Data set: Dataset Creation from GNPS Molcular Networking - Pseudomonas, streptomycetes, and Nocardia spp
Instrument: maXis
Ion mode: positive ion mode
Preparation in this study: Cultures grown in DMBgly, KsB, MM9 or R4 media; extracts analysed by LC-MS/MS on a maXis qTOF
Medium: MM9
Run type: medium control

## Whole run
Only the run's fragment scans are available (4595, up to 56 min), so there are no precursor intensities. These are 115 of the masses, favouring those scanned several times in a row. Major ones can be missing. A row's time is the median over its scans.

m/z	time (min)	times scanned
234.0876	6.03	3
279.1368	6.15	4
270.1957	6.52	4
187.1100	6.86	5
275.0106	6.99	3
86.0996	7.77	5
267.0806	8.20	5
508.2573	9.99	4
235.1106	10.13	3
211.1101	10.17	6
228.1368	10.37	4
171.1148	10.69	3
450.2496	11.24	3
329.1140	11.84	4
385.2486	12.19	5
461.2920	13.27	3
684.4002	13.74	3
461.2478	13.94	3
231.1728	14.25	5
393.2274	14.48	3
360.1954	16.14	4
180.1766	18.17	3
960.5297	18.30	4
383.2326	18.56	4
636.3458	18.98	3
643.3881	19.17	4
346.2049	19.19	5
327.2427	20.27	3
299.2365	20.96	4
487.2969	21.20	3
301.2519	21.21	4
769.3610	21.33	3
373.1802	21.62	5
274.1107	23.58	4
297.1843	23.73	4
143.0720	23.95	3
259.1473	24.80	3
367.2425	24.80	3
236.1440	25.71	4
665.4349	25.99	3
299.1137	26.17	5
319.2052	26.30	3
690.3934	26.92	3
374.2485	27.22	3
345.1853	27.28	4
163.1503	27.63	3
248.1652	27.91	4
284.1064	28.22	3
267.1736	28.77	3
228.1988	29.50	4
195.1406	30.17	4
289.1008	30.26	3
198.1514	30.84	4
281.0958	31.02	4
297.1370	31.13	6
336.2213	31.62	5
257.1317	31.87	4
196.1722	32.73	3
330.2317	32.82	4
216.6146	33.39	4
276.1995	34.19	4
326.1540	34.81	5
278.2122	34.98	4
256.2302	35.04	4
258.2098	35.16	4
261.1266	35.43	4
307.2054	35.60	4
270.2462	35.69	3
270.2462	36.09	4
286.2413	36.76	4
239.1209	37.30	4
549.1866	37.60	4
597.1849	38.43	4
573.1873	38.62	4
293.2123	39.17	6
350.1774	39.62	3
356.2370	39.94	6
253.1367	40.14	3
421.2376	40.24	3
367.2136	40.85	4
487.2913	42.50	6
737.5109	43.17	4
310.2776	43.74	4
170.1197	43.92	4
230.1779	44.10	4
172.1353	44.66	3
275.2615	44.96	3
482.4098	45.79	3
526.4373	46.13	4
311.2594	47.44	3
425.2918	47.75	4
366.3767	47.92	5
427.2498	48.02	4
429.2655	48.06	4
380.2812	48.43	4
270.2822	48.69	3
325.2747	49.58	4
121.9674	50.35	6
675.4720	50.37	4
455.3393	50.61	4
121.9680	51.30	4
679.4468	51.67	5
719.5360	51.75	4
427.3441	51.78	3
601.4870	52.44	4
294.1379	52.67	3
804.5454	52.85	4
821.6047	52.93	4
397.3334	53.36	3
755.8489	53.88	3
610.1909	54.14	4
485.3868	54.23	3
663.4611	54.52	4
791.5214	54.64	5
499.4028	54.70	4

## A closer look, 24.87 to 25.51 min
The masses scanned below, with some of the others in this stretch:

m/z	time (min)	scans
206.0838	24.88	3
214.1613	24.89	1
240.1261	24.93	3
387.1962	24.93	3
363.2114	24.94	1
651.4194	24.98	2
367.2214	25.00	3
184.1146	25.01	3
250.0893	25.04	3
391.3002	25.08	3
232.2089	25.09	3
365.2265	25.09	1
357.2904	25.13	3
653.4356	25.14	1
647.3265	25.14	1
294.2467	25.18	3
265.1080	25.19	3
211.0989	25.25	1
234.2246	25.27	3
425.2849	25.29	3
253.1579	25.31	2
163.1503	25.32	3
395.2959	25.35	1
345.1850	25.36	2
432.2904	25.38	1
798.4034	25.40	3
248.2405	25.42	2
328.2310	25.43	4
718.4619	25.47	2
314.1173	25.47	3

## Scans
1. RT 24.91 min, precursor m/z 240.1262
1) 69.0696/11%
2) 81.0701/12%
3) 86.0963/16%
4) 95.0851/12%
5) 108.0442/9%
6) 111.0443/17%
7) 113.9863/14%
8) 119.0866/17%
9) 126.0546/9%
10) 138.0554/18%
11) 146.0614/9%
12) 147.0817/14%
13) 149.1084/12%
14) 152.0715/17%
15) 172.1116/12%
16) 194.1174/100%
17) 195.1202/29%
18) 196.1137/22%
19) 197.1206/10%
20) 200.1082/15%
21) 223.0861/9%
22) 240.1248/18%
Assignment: Likely formula C12H17NO4 ([M+H]+, ion C12H18NO4+). Class: Carboxylic acids and derivatives. This scan alone may not settle the call.
Peak formulas, by exact mass: m/z 240.1248 C12H18NO4+ (precursor) | m/z 194.1174 C11H16NO2+ (loss of CH2O2) | m/z 152.0715 C8H10NO2+ (loss of C4H8O2) | m/z 138.0554 C7H8NO2+ | m/z 126.0546 C6H8NO2+ | m/z 119.0866 C9H11+ | m/z 111.0443 C6H7O2+ | m/z 108.0442 C6H6NO+ | m/z 95.0851 C7H11+ | m/z 86.0963 C5H12N+ | m/z 81.0701 C6H9+ | m/z 69.0696 C5H9+

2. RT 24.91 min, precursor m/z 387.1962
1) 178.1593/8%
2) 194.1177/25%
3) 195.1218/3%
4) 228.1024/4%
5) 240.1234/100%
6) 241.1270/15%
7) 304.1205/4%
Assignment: Candidate ion formulas, none certain: C13H33N4O5P2+, score 0.11.

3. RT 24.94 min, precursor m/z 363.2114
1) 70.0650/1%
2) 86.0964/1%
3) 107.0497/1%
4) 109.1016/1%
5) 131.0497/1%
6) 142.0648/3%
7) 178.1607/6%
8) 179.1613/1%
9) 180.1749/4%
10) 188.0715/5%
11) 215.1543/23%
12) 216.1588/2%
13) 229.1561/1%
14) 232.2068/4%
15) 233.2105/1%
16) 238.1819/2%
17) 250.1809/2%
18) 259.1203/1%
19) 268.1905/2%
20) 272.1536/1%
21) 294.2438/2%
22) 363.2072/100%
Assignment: Low-mass fragments fit 142.0648 C10H8N+, 107.0497 C7H7O+, 70.0650 C4H8N+.

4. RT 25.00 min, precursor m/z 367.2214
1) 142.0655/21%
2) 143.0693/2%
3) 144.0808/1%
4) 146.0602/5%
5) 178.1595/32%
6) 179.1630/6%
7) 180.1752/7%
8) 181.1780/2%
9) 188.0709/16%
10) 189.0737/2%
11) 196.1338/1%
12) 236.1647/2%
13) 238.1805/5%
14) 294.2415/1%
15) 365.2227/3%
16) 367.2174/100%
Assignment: Low-mass fragments fit 142.0655 C10H8N+. Candidate ion formulas, none certain: C16H36N2O3PS+, score 0.13.

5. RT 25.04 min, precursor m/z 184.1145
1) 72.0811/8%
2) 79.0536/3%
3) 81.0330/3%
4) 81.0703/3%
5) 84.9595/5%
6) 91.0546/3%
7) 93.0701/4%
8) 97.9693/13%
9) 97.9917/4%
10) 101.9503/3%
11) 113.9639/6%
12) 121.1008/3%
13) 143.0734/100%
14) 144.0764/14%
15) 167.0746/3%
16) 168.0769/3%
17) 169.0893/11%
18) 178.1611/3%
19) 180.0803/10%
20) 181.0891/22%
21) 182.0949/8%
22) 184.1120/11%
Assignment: Low-mass fragments fit 72.0811 C4H10N+. Candidate ion formulas, none certain: C13H14N+, score 0.75. The first would be C13H13N as [M+H]+.

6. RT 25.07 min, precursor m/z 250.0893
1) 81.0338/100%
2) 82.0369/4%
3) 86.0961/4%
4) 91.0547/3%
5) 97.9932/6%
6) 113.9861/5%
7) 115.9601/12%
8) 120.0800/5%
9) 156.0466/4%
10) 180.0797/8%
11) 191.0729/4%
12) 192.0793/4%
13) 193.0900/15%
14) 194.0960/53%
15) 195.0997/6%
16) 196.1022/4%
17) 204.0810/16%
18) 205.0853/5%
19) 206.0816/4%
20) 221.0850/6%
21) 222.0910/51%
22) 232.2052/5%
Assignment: Precursor loses CO to 222.0910, CH2O2 to 204.0810. Candidate ion formulas, none certain: C16H12NO2+, score 0.89. Assuming C16H12NO2+: fragment formulas: 222.0910 C15H12NO+, 204.0810 C15H10N+, 194.0960 C14H12N+, 81.0338 C5H5O+.

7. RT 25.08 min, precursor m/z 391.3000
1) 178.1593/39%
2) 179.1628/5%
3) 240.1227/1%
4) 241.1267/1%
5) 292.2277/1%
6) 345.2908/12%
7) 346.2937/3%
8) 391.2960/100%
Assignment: Best formula C23H38N2O3 as [M+H]+; not identified further.
Peak formulas, by exact mass: m/z 391.2960 C23H39N2O3+ (precursor) | m/z 345.2908 C22H37N2O+ (loss of CH2O2) | m/z 178.1593 C12H20N+

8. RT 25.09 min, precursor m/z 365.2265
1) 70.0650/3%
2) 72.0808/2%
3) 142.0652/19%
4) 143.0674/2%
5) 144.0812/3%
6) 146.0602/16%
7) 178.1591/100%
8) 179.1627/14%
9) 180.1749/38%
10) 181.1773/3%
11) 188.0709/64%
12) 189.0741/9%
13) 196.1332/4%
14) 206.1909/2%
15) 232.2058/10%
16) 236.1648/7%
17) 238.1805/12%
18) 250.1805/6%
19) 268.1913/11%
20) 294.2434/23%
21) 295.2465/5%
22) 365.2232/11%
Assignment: Low-mass fragments fit 142.0652 C10H8N+. Candidate ion formulas, none certain: C23H29N2O2+, score 0.09.

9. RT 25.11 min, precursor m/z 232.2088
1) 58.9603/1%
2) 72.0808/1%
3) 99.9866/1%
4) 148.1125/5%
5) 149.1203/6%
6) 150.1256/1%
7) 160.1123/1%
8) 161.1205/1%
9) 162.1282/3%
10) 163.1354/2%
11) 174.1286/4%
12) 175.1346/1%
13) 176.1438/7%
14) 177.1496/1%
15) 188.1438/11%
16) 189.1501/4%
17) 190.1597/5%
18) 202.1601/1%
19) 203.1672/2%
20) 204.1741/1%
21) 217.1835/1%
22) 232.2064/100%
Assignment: Tentative composition C16H26N+.
Peak formulas, by exact mass: m/z 232.2064 C16H26N+ (precursor) | m/z 204.1741 C14H22N+ (loss of C2H4) | m/z 203.1672 C14H21N+• | m/z 202.1601 C14H20N+ (loss of C2H6) | m/z 190.1597 C13H20N+ (loss of C3H6) | m/z 188.1438 C13H18N+ (loss of C3H8) | m/z 176.1438 C12H18N+ (loss of C4H8) | m/z 174.1286 C12H16N+ (loss of C4H10) | m/z 163.1354 C11H17N+• | m/z 162.1282 C11H16N+ (loss of C5H10) | m/z 160.1123 C11H14N+ (loss of C5H12) | m/z 149.1203 C10H15N+• | m/z 148.1125 C10H14N+ (loss of C6H12) | m/z 72.0808 C4H10N+

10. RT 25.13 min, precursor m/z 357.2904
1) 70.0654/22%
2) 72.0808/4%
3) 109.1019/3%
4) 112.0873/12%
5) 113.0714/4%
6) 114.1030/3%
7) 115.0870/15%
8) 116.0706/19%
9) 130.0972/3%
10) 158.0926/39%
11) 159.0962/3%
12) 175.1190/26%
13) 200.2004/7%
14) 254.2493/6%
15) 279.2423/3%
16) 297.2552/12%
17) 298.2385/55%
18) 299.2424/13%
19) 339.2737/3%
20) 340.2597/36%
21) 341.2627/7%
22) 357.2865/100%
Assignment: Tentatively Arg-C12:0, CCCCCCCCCCCC(=O)NC(CCCNC(=N)N)C(=O)O or a related isomer (C18H36N4O3, [M+H]+). Class: Carboxylic acids and derivatives.
Peak formulas, by exact mass: m/z 357.2865 C18H37N4O3+ (precursor) | m/z 340.2597 C18H34N3O3+ (loss of NH3) | m/z 298.2385 C17H32NO3+ (loss of CH5N3) | m/z 279.2423 C17H31N2O+ (loss of CH6N2O2) | m/z 200.2004 C12H26NO+ | m/z 175.1190 C6H15N4O2+ | m/z 158.0926 C6H12N3O2+ | m/z 130.0972 C5H12N3O+ | m/z 116.0706 C5H10NO2+ | m/z 115.0870 C5H11N2O+ | m/z 114.1030 C5H12N3+ | m/z 113.0714 C5H9N2O+ | m/z 112.0873 C5H10N3+ | m/z 109.1019 C8H13+ | m/z 72.0808 C4H10N+ | m/z 70.0654 C4H8N+

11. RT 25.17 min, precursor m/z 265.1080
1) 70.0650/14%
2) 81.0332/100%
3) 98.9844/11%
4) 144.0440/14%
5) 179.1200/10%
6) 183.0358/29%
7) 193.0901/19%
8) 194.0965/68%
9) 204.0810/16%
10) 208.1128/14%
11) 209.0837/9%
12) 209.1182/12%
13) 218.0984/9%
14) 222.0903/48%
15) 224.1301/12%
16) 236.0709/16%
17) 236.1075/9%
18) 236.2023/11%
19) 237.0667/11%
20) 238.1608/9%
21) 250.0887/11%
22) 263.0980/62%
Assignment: Low-mass fragments fit 70.0650 C4H8N+.

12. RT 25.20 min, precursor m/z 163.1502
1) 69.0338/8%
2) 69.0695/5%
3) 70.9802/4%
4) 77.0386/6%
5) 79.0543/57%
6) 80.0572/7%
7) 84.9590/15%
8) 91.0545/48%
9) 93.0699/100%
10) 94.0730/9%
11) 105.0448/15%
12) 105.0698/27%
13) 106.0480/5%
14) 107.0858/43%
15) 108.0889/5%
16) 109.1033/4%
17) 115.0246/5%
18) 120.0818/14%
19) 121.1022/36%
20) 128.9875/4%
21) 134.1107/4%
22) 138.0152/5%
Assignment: Precursor loses C3H6 to 121.1022, C4H8 to 107.0858. Candidate ion formulas, none certain: C12H19+, score 0.59. Assuming C12H19+: peaks explained: 121.1022 C9H13+, 107.0858 C8H11+, 105.0698 C8H9+, 93.0699 C7H9+, 91.0545 C7H7+, 79.0543 C6H7+, 77.0386 C6H5+, 69.0695 C5H9+.

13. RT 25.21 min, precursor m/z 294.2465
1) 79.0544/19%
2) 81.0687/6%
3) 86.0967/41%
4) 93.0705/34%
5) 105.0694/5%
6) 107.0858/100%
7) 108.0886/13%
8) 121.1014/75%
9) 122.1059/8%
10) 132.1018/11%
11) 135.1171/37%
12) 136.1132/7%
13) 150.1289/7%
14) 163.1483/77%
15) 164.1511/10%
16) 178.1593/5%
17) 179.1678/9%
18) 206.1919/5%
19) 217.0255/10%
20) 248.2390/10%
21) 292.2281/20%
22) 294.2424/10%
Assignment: Likely formula C18H31NO2 ([M+H]+, ion C18H32NO2+).
Chance of each structure for C18H31NO2 [M+H]+: 14% 2-[1-(1-adamantyl)ethylamino]-4-methylpentanoic acid, CC(C)CC(NC(C)C12CC3CC(CC(C3)C1)C2)C(=O)O | 86% none of these
Peak formulas, by exact mass: m/z 294.2424 C18H32NO2+ (precursor) | m/z 178.1593 C12H20N+ | m/z 163.1483 C12H19+ | m/z 136.1132 C9H14N+ | m/z 135.1171 C10H15+ | m/z 132.1018 C6H14NO2+ | m/z 121.1014 C9H13+ | m/z 107.0858 C8H11+ | m/z 105.0694 C8H9+ | m/z 93.0705 C7H9+ | m/z 86.0967 C5H12N+ | m/z 79.0544 C6H7+

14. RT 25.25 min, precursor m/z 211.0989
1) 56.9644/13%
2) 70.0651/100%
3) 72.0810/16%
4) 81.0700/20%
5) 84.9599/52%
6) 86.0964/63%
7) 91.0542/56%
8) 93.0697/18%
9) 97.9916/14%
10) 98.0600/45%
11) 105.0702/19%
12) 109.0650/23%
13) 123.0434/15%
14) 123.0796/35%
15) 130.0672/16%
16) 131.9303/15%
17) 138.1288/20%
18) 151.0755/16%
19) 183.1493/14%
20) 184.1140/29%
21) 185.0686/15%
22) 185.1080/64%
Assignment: Precursor loses C2H4O2 to 151.0755. Low-mass fragments fit 105.0702 C8H9+, 93.0697 C7H9+, 91.0542 C7H7+, 81.0700 C6H9+, 72.0810 C4H10N+, 70.0651 C4H8N+. Possible markers: 91.0542 (benzyl or tropylium), 70.0651 (proline immonium).

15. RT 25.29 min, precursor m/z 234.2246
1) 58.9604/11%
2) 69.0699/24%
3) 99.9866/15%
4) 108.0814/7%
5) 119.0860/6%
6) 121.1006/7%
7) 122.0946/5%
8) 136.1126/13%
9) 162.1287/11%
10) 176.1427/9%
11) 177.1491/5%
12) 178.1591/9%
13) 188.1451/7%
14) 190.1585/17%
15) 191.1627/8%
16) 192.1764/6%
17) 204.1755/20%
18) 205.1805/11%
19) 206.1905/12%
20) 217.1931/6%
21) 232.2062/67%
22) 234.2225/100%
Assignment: Likely formula C16H27N ([M+H]+, ion C16H28N+).
Peak formulas, by exact mass: m/z 234.2225 C16H28N+ (precursor) | m/z 206.1905 C14H24N+ (loss of C2H4) | m/z 204.1755 C14H22N+ (loss of C2H6) | m/z 190.1585 C13H20N+ (loss of C3H8) | m/z 178.1591 C12H20N+ (loss of C4H8) | m/z 176.1427 C12H18N+ (loss of C4H10) | m/z 162.1287 C11H16N+ (loss of C5H12) | m/z 136.1126 C9H14N+ (loss of C7H14) | m/z 121.1006 C9H13+ | m/z 119.0860 C9H11+ | m/z 108.0814 C7H10N+ | m/z 69.0699 C5H9+

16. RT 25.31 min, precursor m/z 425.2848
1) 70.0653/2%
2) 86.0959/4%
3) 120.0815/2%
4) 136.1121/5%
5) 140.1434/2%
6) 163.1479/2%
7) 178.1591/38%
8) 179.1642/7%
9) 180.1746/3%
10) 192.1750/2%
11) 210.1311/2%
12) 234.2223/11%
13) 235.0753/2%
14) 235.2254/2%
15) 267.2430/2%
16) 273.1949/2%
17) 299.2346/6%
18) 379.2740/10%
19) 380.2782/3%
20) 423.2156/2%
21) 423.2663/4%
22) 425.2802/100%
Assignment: Likely formula C26H36N2O3 ([M+H]+, ion C26H37N2O3+).
Peak formulas, by exact mass: m/z 425.2802 C26H37N2O3+ (precursor) | m/z 379.2740 C25H35N2O+ (loss of CH2O2) | m/z 267.2430 C16H31N2O+ | m/z 234.2223 C16H28N+ | m/z 192.1750 C13H22N+ | m/z 180.1746 C12H22N+ | m/z 178.1591 C12H20N+ | m/z 163.1479 C12H19+ | m/z 140.1434 C9H18N+ | m/z 136.1121 C9H14N+ | m/z 120.0815 C8H10N+ | m/z 86.0959 C5H12N+ | m/z 70.0653 C4H8N+

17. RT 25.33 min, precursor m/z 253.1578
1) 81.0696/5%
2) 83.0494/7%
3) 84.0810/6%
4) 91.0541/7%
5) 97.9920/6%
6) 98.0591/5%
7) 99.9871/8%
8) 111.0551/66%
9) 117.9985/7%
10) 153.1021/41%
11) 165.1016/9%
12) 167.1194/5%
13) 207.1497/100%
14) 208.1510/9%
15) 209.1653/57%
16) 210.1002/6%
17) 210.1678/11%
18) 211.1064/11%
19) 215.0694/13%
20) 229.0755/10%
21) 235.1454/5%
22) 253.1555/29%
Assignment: Precursor loses CO2 to 209.1653, CH2O2 to 207.1497. Candidate ion formulas, none certain: C13H21N2O3+, score 0.86. The first would be C13H20N2O3 as [M+H]+. Assuming C13H21N2O3+: fragment formulas: 209.1653 C12H21N2O+, 207.1497 C12H19N2O+, 165.1016 C9H13N2O+, 153.1021 C8H13N2O+, 111.0551 C5H7N2O+, 91.0541 C7H7+, 84.0810 C5H10N+, 83.0494 C5H7O+, 81.0696 C6H9+.

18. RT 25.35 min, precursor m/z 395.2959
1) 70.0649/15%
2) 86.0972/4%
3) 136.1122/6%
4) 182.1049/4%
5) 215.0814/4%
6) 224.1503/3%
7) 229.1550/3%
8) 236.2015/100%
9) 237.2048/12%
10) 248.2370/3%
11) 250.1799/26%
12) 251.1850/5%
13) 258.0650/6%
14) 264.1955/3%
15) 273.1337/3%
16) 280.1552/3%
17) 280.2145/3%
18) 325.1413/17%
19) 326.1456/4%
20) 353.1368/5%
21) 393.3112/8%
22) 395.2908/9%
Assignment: Low-mass fragments fit 136.1122 C9H14N+, 70.0649 C4H8N+.

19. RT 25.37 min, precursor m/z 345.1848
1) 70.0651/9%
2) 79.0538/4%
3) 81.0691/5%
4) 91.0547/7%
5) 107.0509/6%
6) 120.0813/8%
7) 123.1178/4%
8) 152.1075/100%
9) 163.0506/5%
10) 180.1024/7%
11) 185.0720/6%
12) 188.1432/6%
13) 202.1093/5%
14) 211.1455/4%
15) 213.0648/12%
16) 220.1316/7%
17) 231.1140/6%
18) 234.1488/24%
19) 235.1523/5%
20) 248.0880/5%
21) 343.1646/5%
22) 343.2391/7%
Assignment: Low-mass fragments fit 152.1075 C9H14NO+, 120.0813 C8H10N+, 91.0547 C7H7+, 70.0651 C4H8N+. Candidate ion formulas, none certain: C19H25N2O4+, score 0.21.

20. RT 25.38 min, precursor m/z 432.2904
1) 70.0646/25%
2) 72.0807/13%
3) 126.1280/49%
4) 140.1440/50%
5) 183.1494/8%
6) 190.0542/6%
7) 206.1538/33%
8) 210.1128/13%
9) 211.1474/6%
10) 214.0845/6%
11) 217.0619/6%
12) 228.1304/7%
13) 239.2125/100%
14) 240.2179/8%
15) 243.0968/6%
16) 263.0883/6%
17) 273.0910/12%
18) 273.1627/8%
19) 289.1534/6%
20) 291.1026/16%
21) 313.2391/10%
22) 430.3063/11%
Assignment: Low-mass fragments fit 140.1440 C9H18N+, 126.1280 C8H16N+, 72.0807 C4H10N+, 70.0646 C4H8N+. Possible markers: 70.0646 (proline immonium).

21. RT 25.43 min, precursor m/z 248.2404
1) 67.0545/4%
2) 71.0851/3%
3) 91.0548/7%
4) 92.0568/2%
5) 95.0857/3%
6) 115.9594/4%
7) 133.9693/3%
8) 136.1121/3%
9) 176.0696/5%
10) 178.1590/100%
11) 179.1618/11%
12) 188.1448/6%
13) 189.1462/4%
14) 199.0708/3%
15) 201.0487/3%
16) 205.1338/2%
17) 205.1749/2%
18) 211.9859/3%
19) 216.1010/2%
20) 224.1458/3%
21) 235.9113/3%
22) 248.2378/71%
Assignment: Tentative composition C17H30N+.
Peak formulas, by exact mass: m/z 248.2378 C17H30N+ (precursor) | m/z 178.1590 C12H20N+ (loss of C5H10) | m/z 91.0548 C7H7+

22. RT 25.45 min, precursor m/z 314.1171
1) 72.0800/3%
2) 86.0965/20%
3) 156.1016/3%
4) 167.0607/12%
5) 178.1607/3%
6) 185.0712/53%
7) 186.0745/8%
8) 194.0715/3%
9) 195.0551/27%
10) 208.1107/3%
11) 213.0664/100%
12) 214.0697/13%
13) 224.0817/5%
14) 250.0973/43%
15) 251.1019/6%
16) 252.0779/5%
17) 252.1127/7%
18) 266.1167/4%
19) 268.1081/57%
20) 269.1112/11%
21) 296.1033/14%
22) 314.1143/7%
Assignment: Tentatively CC(O)C(NC(=O)c1cc2c(cn1)[nH]c1ccccc12)C(=O)O (C16H15N3O4, [M+H]+).
Chance of each structure for C16H15N3O4 [M+H]+: 60% CC(O)C(NC(=O)c1cc2c(cn1)[nH]c1ccccc12)C(=O)O | 40% none of these
Peak formulas, by exact mass: m/z 314.1143 C16H16N3O4+ (precursor) | m/z 296.1033 C16H14N3O3+ (loss of H2O) | m/z 268.1081 C15H14N3O2+ (loss of CH2O2) | m/z 252.1127 C15H14N3O+ (loss of CH2O3) | m/z 252.0779 C14H10N3O2+ (loss of C2H6O2) | m/z 250.0973 C15H12N3O+ (loss of CH2O2 + H2O) | m/z 224.0817 C13H10N3O+ (loss of C3H6O3) | m/z 213.0664 C12H9N2O2+ | m/z 195.0551 C12H7N2O+ | m/z 185.0712 C11H9N2O+ | m/z 167.0607 C11H7N2+

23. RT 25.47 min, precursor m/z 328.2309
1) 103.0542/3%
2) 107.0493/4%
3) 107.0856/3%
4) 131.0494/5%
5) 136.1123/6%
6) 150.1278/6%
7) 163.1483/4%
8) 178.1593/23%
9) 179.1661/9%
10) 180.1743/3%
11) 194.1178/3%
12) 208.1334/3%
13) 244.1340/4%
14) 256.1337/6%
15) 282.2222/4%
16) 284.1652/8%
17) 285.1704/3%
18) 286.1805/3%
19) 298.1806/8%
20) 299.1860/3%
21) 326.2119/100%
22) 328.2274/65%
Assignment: Tentative composition C21H30NO2+.

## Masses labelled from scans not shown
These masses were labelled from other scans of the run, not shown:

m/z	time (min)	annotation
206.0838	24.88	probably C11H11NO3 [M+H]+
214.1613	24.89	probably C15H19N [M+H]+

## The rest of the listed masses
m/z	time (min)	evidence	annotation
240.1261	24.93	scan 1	probably C12H17NO4 [M+H]+
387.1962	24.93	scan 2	unknown
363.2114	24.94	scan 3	unknown
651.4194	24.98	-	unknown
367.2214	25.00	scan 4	unknown
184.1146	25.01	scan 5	unknown
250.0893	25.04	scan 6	unknown
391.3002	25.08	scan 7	probably C23H38N2O3 [M+H]+
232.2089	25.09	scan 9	tentatively C16H26N+
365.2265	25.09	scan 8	unknown
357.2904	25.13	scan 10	tentatively Arg-C12:0 or an isomer, C18H36N4O3 [M+H]+
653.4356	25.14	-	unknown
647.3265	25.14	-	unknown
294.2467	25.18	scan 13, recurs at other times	probably C18H31NO2 [M+H]+ (perhaps background, or a peak's tail)
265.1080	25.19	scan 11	unknown
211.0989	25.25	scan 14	unknown
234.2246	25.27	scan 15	probably C16H27N [M+H]+
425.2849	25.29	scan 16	probably C26H36N2O3 [M+H]+
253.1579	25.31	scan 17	unknown
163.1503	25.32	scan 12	unknown
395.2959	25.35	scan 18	unknown
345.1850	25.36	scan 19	unknown
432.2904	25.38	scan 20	unknown
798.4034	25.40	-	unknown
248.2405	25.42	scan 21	tentatively C17H30N+
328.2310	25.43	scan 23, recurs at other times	tentatively C21H30NO2+ (perhaps background, or a peak's tail)
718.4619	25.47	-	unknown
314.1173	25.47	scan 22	tentatively CC(O)C(NC(=O)c1cc2c(cn1)[nH]c1ccccc12)C(=O)O, C16H15N3O4 [M+H]+